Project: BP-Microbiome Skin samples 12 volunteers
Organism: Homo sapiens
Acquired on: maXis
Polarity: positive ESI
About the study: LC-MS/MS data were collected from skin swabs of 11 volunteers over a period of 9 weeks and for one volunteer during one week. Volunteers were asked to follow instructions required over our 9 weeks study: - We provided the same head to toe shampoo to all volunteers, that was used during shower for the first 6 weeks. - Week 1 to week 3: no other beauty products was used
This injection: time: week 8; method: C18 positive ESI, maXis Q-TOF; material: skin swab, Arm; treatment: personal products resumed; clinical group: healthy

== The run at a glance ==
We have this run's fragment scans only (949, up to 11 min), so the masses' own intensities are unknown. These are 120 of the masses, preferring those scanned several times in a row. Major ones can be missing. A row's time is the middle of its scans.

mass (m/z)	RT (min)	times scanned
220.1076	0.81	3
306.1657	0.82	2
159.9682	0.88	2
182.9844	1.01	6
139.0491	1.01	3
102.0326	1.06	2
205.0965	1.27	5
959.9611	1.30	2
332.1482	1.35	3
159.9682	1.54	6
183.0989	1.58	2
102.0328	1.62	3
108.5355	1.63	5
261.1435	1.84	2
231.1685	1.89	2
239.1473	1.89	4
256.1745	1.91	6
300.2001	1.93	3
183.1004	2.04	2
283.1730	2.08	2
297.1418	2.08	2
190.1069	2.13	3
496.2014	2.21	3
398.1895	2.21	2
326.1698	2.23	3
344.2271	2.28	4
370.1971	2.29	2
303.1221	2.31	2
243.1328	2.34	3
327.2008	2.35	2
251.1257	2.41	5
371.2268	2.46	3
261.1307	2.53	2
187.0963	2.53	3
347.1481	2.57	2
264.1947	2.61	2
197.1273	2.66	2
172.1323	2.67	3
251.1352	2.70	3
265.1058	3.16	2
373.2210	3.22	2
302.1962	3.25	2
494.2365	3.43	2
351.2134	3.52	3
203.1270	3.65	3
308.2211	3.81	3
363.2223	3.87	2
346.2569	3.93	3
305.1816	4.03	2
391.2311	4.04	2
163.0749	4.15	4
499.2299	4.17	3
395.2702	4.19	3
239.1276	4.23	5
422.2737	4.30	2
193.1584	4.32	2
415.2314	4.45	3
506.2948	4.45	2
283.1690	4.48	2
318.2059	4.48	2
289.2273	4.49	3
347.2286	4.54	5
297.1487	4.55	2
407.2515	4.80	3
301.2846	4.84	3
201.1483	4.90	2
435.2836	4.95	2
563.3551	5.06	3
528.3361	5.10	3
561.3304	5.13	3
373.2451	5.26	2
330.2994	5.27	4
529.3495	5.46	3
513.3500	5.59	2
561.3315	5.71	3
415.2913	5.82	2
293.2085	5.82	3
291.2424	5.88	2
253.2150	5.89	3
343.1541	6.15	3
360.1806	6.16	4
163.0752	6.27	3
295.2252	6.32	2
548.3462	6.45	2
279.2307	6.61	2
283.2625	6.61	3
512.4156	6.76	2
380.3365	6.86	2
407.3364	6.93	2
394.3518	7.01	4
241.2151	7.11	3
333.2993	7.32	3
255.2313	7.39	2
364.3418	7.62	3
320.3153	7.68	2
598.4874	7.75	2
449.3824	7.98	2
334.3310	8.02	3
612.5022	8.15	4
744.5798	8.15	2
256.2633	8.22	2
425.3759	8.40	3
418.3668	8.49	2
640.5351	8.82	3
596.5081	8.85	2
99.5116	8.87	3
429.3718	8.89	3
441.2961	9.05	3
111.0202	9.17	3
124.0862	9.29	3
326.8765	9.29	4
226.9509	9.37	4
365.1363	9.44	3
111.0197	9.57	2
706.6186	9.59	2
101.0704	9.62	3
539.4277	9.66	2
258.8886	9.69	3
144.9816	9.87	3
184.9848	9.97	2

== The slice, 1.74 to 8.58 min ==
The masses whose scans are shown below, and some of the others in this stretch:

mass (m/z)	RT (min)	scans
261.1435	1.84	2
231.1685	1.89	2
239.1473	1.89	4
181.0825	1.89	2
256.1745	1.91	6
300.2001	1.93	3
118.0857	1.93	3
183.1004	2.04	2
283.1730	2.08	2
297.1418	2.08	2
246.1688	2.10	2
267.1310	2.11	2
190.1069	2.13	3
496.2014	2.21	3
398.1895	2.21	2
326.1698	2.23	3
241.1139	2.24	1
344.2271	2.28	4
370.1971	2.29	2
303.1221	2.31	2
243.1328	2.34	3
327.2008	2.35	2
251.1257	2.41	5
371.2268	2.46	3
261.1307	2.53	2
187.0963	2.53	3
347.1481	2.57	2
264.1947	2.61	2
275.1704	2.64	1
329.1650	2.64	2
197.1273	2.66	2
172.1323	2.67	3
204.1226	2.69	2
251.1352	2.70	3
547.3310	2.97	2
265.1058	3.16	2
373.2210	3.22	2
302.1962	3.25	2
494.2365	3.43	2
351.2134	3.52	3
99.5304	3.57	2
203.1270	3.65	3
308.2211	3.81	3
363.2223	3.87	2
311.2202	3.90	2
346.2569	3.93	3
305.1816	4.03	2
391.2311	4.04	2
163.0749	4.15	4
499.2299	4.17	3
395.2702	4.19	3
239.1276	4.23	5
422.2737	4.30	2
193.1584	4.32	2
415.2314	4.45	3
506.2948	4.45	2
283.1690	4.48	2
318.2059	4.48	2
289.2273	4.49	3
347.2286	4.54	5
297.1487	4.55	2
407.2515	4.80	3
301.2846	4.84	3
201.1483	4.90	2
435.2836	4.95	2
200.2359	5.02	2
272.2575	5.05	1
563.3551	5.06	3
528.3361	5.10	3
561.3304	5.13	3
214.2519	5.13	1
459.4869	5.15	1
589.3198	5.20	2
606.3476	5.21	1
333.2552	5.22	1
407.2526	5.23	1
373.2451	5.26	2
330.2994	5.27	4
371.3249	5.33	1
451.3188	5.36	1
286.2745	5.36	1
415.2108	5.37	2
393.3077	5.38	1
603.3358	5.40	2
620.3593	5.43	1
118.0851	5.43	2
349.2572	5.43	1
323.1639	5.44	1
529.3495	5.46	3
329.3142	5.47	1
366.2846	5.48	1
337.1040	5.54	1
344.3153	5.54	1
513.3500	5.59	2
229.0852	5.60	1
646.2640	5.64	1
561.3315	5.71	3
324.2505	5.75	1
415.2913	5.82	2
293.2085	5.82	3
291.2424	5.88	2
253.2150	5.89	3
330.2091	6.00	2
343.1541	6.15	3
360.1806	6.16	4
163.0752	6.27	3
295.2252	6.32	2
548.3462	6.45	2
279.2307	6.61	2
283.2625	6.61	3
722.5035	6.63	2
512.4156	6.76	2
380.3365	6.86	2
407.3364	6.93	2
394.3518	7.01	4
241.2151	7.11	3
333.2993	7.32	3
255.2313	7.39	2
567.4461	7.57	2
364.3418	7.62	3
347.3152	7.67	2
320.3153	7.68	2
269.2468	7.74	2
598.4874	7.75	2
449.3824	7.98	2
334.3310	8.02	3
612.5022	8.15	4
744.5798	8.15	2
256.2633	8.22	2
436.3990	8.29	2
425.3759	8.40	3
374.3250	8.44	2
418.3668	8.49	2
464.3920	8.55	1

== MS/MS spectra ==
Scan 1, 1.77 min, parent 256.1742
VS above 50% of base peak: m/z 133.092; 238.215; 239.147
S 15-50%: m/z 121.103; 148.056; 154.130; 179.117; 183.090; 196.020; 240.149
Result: Best ion formula, uncertain: C10H26NO6+. A better scan would help confirm this. Much of the strong signal is not assigned to this ion.

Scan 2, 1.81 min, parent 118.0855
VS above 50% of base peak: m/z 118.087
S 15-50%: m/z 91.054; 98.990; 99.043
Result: Best ion formula, uncertain: C5H12NO2+. A better scan would help confirm this.

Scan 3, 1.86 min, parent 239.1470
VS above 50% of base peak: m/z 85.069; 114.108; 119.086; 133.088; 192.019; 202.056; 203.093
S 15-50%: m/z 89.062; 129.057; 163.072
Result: Composition C10H23O6+; not identified further. A better scan would help confirm this. Much of the strong signal is not assigned to this ion.

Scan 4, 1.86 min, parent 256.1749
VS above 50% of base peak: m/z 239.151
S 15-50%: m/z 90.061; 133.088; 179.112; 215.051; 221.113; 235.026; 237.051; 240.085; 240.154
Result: Composition C10H26NO6+; not identified further. A better scan would help confirm this. Much of the strong signal is not assigned to this ion.

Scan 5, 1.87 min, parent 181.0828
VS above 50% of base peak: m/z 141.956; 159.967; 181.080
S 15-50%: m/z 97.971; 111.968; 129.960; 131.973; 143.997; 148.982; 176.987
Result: Likely inorganic or metal-containing ion. A better scan would help confirm this.

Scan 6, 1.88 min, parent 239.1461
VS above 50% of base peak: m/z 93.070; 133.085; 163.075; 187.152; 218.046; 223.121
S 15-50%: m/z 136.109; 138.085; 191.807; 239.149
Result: Fragments with one fitting formula: 93.070 C7H9+. No formula scored well. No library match.

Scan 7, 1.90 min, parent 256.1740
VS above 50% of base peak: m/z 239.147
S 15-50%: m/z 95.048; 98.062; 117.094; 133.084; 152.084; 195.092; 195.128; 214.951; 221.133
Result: Composition C10H26NO6+; not identified further. A better scan would help confirm this. Much of the strong signal is not assigned to this ion.

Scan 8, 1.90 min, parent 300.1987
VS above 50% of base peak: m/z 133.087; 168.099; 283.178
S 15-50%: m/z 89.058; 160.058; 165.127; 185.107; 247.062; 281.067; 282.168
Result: Best ion formula, uncertain: C12H30NO7+. A better scan would help confirm this.

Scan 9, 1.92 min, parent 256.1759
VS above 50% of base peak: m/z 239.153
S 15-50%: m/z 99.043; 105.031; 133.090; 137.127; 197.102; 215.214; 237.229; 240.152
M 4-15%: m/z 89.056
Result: Composition C10H26NO6+; not identified further. A better scan would help confirm this. Much of the strong signal is not assigned to this ion.

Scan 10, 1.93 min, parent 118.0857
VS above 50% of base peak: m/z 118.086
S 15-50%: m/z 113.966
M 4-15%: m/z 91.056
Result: Composition C5H12NO2+; not identified further. A better scan would help confirm this.

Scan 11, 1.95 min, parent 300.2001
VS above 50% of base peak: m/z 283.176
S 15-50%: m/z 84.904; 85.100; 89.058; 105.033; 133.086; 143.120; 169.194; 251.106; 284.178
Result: Composition C12H30NO7+; not identified further. A better scan would help confirm this. Much of the strong signal is not assigned to this ion.

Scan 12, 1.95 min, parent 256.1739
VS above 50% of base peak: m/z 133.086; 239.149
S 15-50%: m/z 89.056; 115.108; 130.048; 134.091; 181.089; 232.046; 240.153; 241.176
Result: Composition C10H26NO6+; not identified further. A better scan would help confirm this. Much of the strong signal is not assigned to this ion.

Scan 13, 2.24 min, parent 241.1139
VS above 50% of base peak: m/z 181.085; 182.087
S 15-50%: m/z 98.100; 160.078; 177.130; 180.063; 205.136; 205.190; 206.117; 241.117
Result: Losses from the precursor: HCl to 205.136. No formula scored well. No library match.

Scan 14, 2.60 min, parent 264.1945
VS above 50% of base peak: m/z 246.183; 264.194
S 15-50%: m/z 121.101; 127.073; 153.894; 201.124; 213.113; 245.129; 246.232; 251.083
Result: Composition C16H26NO2+; not identified further. A better scan would help confirm this. Much of the strong signal is not assigned to this ion.

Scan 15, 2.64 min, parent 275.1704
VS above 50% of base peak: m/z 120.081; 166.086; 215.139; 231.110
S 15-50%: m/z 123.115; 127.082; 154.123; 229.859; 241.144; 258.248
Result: No formula scored well. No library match.

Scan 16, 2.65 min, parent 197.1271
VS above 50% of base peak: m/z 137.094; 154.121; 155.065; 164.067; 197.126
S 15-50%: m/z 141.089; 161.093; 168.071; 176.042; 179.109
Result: Best ion formula, uncertain: C10H17N2O2+. This ion alone may not settle the call. Much of the strong signal is not assigned to this ion.

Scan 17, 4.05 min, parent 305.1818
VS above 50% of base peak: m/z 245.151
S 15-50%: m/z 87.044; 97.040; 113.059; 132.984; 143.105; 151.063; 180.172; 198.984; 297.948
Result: Fragments with one fitting formula: 97.040 C4H5N2O+, 87.044 C4H7O2+. No formula scored well. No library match.

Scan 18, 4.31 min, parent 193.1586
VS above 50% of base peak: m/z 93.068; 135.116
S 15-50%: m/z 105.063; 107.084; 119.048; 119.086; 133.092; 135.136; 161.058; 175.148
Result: Ion C13H21O+, likely [M+H]+ of C13H20O; structure open.
Ranked candidates for C13H20O [M+H]+: 0.27 beta-ionone, CC(=O)C=CC1=C(C)CCCC1(C)C | 0.13 Ionone, CC(=O)C=CC1C(C)=CCCC1(C)C | 0.10 4-(6,6-dimethyl-2-bicyclo[3.1.1]hept-2-enyl)butan-2-one, CC(=O)CCC1=CCC2CC1C2(C)C | 0.05 CC(=O)CCC1=C(C)C=CCC1(C)C | 0.45 none of these
Peaks: 175.148 C13H19+ | 135.116 C10H15+ | 119.086 C9H11+ | 107.084 C8H11+ | 93.068 C7H9+

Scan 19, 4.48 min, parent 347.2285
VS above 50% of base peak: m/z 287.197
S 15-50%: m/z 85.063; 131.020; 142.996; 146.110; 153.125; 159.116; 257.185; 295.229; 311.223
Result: Fragments with one fitting formula: 142.996 C5H3O5+. No formula scored well. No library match.

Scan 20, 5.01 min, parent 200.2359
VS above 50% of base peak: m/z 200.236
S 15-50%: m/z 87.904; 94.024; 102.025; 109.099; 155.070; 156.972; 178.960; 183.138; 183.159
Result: Best ion formula, uncertain: C13H30N+. A better scan would help confirm this. Much of the strong signal is not assigned to this ion.

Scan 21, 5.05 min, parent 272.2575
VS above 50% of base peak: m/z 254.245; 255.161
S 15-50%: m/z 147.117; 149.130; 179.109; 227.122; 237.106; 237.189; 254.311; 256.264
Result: Best ion formula, uncertain: C16H34NO2+. Much of the strong signal is not assigned to this ion.

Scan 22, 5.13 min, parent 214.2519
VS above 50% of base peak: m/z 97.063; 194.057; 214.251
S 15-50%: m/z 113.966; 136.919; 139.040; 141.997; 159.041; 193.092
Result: Best ion formula, uncertain: C14H32N+. A better scan would help confirm this. Much of the strong signal is not assigned to this ion.

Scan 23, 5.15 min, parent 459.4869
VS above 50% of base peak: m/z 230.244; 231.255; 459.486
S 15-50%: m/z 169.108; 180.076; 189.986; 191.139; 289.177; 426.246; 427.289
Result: Best ion formula, uncertain: C28H63N2O2+. A better scan would help confirm this. Much of the strong signal is not assigned to this ion.

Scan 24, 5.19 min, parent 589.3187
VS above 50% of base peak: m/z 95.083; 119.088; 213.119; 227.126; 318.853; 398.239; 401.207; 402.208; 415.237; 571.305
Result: Best ion formula, uncertain: C29H49O12+. This ion alone may not settle the call. Much of the strong signal is not assigned to this ion.

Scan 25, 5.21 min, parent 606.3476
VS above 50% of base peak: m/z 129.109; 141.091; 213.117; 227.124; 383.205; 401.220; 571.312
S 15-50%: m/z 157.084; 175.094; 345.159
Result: Composition C29H52NO12+; not identified further. A better scan would help confirm this. Much of the strong signal is not assigned to this ion.

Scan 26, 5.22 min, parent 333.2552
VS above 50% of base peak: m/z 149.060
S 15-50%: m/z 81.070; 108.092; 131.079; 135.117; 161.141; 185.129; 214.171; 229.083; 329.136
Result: Fragments with one fitting formula: 135.117 C10H15+, 81.070 C6H9+. No formula scored well. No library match.

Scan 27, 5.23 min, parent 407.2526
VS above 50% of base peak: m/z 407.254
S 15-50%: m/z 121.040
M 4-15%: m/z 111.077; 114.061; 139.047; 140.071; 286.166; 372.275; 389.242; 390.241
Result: Losses from the precursor: H2O to 389.242. No formula scored well. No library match.

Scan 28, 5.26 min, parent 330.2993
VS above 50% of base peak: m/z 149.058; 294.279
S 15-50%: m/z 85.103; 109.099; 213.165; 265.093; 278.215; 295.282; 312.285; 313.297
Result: Best ion formula, uncertain: C19H40NO3+. Much of the strong signal is not assigned to this ion.

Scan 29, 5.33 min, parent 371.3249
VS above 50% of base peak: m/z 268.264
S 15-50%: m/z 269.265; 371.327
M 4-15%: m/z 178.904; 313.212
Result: Best ion formula, uncertain: C21H43N2O3+. A better scan would help confirm this.
Peaks: 371.327 C21H43N2O3+ precursor | 268.264 C17H34NO+

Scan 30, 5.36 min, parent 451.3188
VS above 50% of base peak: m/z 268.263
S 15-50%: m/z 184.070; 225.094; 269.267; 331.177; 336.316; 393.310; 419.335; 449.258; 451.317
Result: Best ion formula, uncertain: C22H47N2O5S+. A better scan would help confirm this.

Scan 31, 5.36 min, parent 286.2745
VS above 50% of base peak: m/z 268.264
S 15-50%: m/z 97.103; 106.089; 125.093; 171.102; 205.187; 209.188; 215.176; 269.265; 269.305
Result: Composition C17H36NO2+; not identified further. Much of the strong signal is not assigned to this ion.

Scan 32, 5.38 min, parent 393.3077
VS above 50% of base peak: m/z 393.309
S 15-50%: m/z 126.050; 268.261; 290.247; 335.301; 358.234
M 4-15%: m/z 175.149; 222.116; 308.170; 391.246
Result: Best ion formula, uncertain: C21H42N2NaO3+. This ion alone may not settle the call.

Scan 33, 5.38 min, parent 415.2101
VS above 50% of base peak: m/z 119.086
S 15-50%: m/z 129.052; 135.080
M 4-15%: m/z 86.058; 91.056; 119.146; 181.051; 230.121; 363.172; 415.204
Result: Best ion formula, uncertain: C22H32NaO6+.
Peaks: 415.204 C22H32NaO6+ precursor | 135.080 C9H11O+ | 129.052 C4H10NaO3+ | 119.086 C9H11+

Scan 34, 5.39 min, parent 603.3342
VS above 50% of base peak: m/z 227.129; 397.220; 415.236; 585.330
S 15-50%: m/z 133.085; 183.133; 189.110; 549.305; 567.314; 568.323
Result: Best ion formula, uncertain: C30H51O12+. A better scan would help confirm this. Much of the strong signal is not assigned to this ion.

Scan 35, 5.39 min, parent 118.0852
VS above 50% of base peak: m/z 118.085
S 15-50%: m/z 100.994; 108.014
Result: Best ion formula, uncertain: C5H12NO2+. A better scan would help confirm this.

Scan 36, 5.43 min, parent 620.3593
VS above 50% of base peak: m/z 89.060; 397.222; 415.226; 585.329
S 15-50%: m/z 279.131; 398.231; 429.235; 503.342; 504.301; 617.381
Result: Best ion formula, uncertain: C30H54NO12+. A better scan would help confirm this.
Peaks: 585.329 C30H49O11+ | 504.301 C21H46NO12+ | 397.222 C21H33O7+ | 89.060 C4H9O2+

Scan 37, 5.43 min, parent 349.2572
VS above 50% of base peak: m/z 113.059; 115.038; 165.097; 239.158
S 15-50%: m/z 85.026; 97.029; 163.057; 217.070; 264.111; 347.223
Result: Best ion formula, uncertain: C18H37O6+. A better scan would help confirm this. Much of the strong signal is not assigned to this ion.

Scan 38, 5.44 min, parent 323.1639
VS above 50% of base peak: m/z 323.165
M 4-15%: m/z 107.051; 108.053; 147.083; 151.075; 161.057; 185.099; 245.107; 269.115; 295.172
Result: Composition C21H23O3+; not identified further. A better scan would help confirm this.

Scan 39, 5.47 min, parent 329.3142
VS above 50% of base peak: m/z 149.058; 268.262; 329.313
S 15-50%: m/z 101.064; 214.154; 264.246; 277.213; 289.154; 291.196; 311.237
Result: Best ion formula, uncertain: C19H41N2O2+. A better scan would help confirm this. Much of the strong signal is not assigned to this ion.

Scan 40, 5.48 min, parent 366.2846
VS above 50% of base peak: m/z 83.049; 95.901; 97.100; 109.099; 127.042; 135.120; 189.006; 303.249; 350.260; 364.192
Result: Best ion formula, uncertain: C18H40NO6+. A better scan would help confirm this. Much of the strong signal is not assigned to this ion.

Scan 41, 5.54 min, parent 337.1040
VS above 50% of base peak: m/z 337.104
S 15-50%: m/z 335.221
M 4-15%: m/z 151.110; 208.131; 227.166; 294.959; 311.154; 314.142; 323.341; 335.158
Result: Best ion formula, uncertain: C18H18NaO5+. This ion alone may not settle the call.

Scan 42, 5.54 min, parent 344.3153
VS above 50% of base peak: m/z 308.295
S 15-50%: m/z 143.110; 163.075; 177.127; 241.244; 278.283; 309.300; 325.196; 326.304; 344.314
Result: Composition C20H42NO3+; not identified further. Much of the strong signal is not assigned to this ion.

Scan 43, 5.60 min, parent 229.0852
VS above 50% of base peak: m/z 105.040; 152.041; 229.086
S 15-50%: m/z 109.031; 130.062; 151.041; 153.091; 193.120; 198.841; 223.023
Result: Best ion formula, uncertain: C14H13O3+. A better scan would help confirm this. Much of the strong signal is not assigned to this ion.

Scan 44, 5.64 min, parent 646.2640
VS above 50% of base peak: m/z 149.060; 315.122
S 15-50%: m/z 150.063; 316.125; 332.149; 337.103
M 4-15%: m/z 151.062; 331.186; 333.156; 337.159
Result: Tentatively Diethylene glycol dibenzoate, O=C(OCCOCCOC(=O)c1ccccc1)c1ccccc1 (C18H18O5, [2M+NH4]+). This ion alone may not settle the call.
Peaks: 337.159 C25H21O+ | 333.156 C15H25O8+ | 332.149 C18H22NO5+ | 315.122 C18H19O5+ | 149.060 C9H9O2+

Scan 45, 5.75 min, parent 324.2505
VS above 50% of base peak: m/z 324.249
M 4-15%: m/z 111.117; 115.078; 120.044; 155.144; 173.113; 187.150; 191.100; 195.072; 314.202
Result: Fragments with one fitting formula: 155.144 C10H19O+, 111.117 C8H15+. No formula scored well. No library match.

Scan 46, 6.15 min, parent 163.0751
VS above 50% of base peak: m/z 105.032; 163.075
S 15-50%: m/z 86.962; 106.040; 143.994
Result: Ion C10H11O2+, likely [M+H]+ of C10H10O2; structure open.
Ranked candidates for C10H10O2 [M+H]+: 0.41 Benzoylacetone, CC(=O)CC(=O)c1ccccc1 | 0.17 1-(7-methoxycyclohepta-1,3,4,6-tetraen-1-yl)ethanone, COC1=CC=C=CC=C1C(C)=O | 0.10 Allyl benzoate, C=CCOC(=O)c1ccccc1 | 0.32 none of these
Peaks: 163.075 C10H11O2+ precursor | 105.032 C7H5O+

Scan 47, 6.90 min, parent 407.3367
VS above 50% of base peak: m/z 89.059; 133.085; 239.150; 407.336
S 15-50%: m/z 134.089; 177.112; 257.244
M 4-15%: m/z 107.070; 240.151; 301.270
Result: C22H46O6, [M+H]+: Laureth-5 or an isomer (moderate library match). CCCCCCCCCCCCOCCOCCOCCOCCOCCO Branching and double-bond position are not determined by this spectrum. Belongs to Organic oxygen compounds / Organooxygen compounds.
Peaks: 407.336 C22H47O6+ precursor | 239.150 C10H23O6+

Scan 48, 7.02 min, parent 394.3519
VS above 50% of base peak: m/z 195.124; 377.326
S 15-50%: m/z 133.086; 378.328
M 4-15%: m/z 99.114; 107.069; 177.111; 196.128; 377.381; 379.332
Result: Ion C21H48NO5+, likely [M+NH4]+ of C21H44O5; structure open. Class: Organooxygen compounds.
Ranked candidates for C21H44O5 [M+NH4]+: 0.24 2-[2-[2-(2-tridecoxyethoxy)ethoxy]ethoxy]ethanol, CCCCCCCCCCCCCOCCOCCOCCOCCO | 0.10 2-[2-[2-[2-(11-methyldodecoxy)ethoxy]ethoxy]ethoxy]ethanol, CC(C)CCCCCCCCCCOCCOCCOCCOCCO | 0.03 CCCCCCCCCC(C)CCOCCOCCOCCOCCO (in silico) | 0.63 none of these
Peaks: 377.326 C21H45O5+ | 195.124 C8H19O5+ | 107.069 C4H11O3+

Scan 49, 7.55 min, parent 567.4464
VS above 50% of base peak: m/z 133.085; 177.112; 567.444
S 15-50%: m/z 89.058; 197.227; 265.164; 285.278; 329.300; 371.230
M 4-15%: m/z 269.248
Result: Ion C30H63O9+, likely [M+H]+ of C30H62O9; structure open. Class: Organooxygen compounds.
Ranked candidates for C30H62O9 [M+H]+: 0.49 CCCCCCCCCCCCCCOCCOCCOCCOCCOCCOCCOCCOCCO | 0.51 none of these
Peaks: 567.444 C30H63O9+ precursor | 371.230 C16H35O9+ | 285.278 C18H37O2+ | 269.248 C17H33O2+ | 265.164 C12H25O6+ | 197.227 C14H29+ | 177.112 C8H17O4+ | 133.085 C6H13O3+ | 89.058 C4H9O2+

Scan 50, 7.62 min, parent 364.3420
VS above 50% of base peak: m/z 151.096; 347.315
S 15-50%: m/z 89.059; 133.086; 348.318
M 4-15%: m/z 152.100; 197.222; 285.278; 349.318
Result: Ion C20H46NO4+, likely [M+NH4]+ of C20H42O4; structure open. Class: Organooxygen compounds.
Ranked candidates for C20H42O4 [M+NH4]+: 0.47 2-[2-(2-tetradecoxyethoxy)ethoxy]ethanol, CCCCCCCCCCCCCCOCCOCCOCCO | 0.53 none of these
Peaks: 347.315 C20H43O4+ | 285.278 C18H37O2+ | 151.096 C6H15O4+

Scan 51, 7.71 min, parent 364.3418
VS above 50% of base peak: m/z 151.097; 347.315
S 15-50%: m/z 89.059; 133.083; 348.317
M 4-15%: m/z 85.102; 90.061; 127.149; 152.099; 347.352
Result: Ion C20H46NO4+, likely [M+NH4]+ of C20H42O4; structure open.
Ranked candidates for C20H42O4 [M+NH4]+: 0.48 2-[2-(2-tetradecoxyethoxy)ethoxy]ethanol, CCCCCCCCCCCCCCOCCOCCOCCO | 0.52 none of these
Peaks: 347.315 C20H43O4+ | 151.097 C6H15O4+ | 127.149 C9H19+ | 85.102 C6H13+

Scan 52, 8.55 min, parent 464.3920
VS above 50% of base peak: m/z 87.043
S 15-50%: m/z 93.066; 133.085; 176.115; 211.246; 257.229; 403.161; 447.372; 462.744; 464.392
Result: Fragments with one fitting formula: 87.043 C4H7O2+. No formula scored well. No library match.

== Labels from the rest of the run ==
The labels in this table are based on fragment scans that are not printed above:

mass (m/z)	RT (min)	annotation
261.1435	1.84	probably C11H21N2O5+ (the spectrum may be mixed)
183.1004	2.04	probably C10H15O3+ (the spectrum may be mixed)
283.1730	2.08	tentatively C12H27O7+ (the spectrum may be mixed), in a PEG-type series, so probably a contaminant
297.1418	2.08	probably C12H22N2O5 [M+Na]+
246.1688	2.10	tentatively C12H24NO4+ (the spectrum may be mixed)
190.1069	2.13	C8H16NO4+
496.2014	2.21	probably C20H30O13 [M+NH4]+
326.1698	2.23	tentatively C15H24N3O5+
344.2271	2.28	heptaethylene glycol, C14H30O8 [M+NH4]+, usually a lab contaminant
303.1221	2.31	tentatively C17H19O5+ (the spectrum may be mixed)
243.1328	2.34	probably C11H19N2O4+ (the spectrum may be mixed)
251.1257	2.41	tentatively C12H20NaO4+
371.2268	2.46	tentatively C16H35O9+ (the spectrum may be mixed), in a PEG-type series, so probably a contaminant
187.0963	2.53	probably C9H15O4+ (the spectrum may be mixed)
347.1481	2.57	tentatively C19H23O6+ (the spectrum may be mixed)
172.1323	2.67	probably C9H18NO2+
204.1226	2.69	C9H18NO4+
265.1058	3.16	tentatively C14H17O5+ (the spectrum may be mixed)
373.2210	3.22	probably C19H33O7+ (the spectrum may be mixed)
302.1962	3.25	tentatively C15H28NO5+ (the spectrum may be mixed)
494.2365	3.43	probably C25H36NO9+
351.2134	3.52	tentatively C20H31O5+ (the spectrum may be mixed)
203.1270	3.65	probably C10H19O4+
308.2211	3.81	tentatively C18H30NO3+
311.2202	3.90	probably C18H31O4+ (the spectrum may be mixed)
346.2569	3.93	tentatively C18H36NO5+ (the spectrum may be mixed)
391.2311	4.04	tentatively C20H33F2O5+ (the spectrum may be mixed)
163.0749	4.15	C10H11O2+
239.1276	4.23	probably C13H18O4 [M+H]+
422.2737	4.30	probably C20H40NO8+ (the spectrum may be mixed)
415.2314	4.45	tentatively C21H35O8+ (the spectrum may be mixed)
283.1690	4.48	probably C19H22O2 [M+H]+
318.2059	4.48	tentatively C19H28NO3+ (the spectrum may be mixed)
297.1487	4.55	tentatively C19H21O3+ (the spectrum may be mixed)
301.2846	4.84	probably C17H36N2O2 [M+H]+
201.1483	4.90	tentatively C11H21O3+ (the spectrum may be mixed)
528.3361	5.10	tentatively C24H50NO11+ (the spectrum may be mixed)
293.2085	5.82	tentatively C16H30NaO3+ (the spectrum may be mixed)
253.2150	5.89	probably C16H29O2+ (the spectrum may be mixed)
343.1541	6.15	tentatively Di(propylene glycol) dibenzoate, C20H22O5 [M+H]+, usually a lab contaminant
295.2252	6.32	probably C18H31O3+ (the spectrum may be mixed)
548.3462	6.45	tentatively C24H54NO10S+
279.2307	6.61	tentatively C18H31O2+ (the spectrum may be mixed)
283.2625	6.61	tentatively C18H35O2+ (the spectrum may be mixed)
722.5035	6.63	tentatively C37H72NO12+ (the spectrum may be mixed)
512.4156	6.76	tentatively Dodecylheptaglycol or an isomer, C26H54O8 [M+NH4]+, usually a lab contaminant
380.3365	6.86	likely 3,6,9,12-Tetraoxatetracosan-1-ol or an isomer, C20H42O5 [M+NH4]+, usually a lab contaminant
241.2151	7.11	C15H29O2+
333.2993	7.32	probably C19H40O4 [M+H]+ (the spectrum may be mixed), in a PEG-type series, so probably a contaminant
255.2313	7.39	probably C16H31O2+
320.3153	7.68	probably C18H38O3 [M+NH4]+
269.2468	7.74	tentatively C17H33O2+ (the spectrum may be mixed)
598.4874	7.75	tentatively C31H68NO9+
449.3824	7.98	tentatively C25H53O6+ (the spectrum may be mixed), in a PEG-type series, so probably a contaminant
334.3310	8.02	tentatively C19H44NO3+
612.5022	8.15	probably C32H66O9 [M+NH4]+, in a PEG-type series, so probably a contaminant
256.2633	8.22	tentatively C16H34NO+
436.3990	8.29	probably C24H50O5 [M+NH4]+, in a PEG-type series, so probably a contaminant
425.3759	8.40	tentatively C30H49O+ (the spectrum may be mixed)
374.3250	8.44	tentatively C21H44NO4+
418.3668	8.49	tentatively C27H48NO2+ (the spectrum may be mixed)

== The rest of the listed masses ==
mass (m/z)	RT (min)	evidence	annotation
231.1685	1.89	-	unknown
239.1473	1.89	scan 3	probably C10H23O6+ (the spectrum may be mixed), in a PEG-type series, so probably a contaminant
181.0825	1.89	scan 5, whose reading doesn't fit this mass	unknown
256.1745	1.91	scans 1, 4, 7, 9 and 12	tentatively C10H26NO6+ (the spectrum may be mixed)
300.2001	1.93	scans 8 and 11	tentatively C12H30NO7+
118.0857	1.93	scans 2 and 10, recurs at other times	tentatively C5H12NO2+ (perhaps background, or a peak's tail)
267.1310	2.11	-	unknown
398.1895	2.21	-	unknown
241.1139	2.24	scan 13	unknown
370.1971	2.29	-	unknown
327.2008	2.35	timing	probably [M+H]+ of the molecule that gives 344.2271 (heptaethylene glycol), usually a lab contaminant
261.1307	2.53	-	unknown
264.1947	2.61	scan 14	probably C16H26NO2+ (the spectrum may be mixed)
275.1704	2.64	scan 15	unknown
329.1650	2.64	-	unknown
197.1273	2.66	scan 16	tentatively C10H17N2O2+ (the spectrum may be mixed)
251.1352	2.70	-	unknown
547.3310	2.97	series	likely an ethoxylated polymer, in a series 44.026 Da apart in neutral mass
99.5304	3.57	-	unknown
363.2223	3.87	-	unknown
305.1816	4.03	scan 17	unknown
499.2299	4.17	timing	probably [2M+Na]+ of the molecule that gives 239.1276 (C13H18O4)
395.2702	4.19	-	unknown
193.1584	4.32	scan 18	probably C13H20O [M+H]+
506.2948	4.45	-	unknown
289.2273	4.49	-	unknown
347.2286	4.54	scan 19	unknown
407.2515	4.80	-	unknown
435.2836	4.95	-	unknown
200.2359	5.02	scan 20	tentatively C13H30N+ (the spectrum may be mixed)
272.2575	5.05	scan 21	tentatively C16H34NO2+ (the spectrum may be mixed)
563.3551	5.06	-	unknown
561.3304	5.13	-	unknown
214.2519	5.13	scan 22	tentatively C14H32N+ (the spectrum may be mixed)
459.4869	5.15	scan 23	tentatively C28H63N2O2+ (the spectrum may be mixed)
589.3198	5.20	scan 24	tentatively C29H49O12+ (the spectrum may be mixed)
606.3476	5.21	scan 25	probably C29H52NO12+ (the spectrum may be mixed)
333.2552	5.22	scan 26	unknown
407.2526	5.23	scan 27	unknown
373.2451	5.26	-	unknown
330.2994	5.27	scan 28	tentatively C19H40NO3+ (the spectrum may be mixed)
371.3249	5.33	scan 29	tentatively C21H43N2O3+
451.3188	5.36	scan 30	tentatively C22H47N2O5S+
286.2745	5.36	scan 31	probably C17H36NO2+ (the spectrum may be mixed)
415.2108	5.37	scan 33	tentatively C22H32NaO6+
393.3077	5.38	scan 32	tentatively C21H42N2NaO3+
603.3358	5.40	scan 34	tentatively C30H51O12+ (the spectrum may be mixed)
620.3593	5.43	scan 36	tentatively C30H54NO12+
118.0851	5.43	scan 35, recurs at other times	tentatively C5H12NO2+ (perhaps background, or a peak's tail)
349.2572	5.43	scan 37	tentatively C18H37O6+ (the spectrum may be mixed)
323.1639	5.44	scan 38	probably C21H23O3+
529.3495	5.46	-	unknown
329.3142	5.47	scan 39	tentatively C19H41N2O2+ (the spectrum may be mixed)
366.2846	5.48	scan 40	tentatively C18H40NO6+ (the spectrum may be mixed)
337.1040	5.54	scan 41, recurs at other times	tentatively C18H18NaO5+ (perhaps background, or a peak's tail)
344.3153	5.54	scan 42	probably C20H42NO3+ (the spectrum may be mixed)
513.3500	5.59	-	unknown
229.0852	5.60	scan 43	tentatively C14H13O3+ (the spectrum may be mixed)
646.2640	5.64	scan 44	tentatively Diethylene glycol dibenzoate, C18H18O5 [2M+NH4]+, usually a lab contaminant
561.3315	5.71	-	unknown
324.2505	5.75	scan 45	unknown
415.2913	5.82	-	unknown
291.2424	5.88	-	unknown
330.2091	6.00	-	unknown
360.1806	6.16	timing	probably [M+NH4]+ of the molecule that gives 343.1541 (tentatively Di(propylene glycol) dibenzoate), usually a lab contaminant
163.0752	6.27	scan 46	probably C10H10O2 [M+H]+
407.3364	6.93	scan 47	tentatively Laureth-5 or an isomer, C22H46O6 [M+H]+, usually a lab contaminant
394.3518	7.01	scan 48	probably C21H44O5 [M+NH4]+
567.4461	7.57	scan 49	probably C30H62O9 [M+H]+
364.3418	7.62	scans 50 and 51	probably C20H42O4 [M+NH4]+
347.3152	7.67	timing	probably [M+H]+ of the molecule that gives 364.3418 (C20H42O4)
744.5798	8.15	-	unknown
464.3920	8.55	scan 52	unknown

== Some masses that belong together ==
- At 2.28 min, 2 masses probably come from one molecule, heptaethylene glycol (C14H30O8), usually a lab contaminant: 344.2271 [M+NH4]+ and 327.2008 [M+H]+.
- At 4.23 min, 2 masses probably come from one molecule, C13H18O4: 239.1276 [M+H]+ and 499.2299 [2M+Na]+.
- At 6.15 min, 2 masses probably come from one molecule, tentatively Di(propylene glycol) dibenzoate (C20H22O5), usually a lab contaminant: 343.1541 [M+H]+ and 360.1806 [M+NH4]+.
- At 7.62 min, 2 masses probably come from one molecule, C20H42O4: 364.3418 [M+NH4]+ and 347.3152 [M+H]+.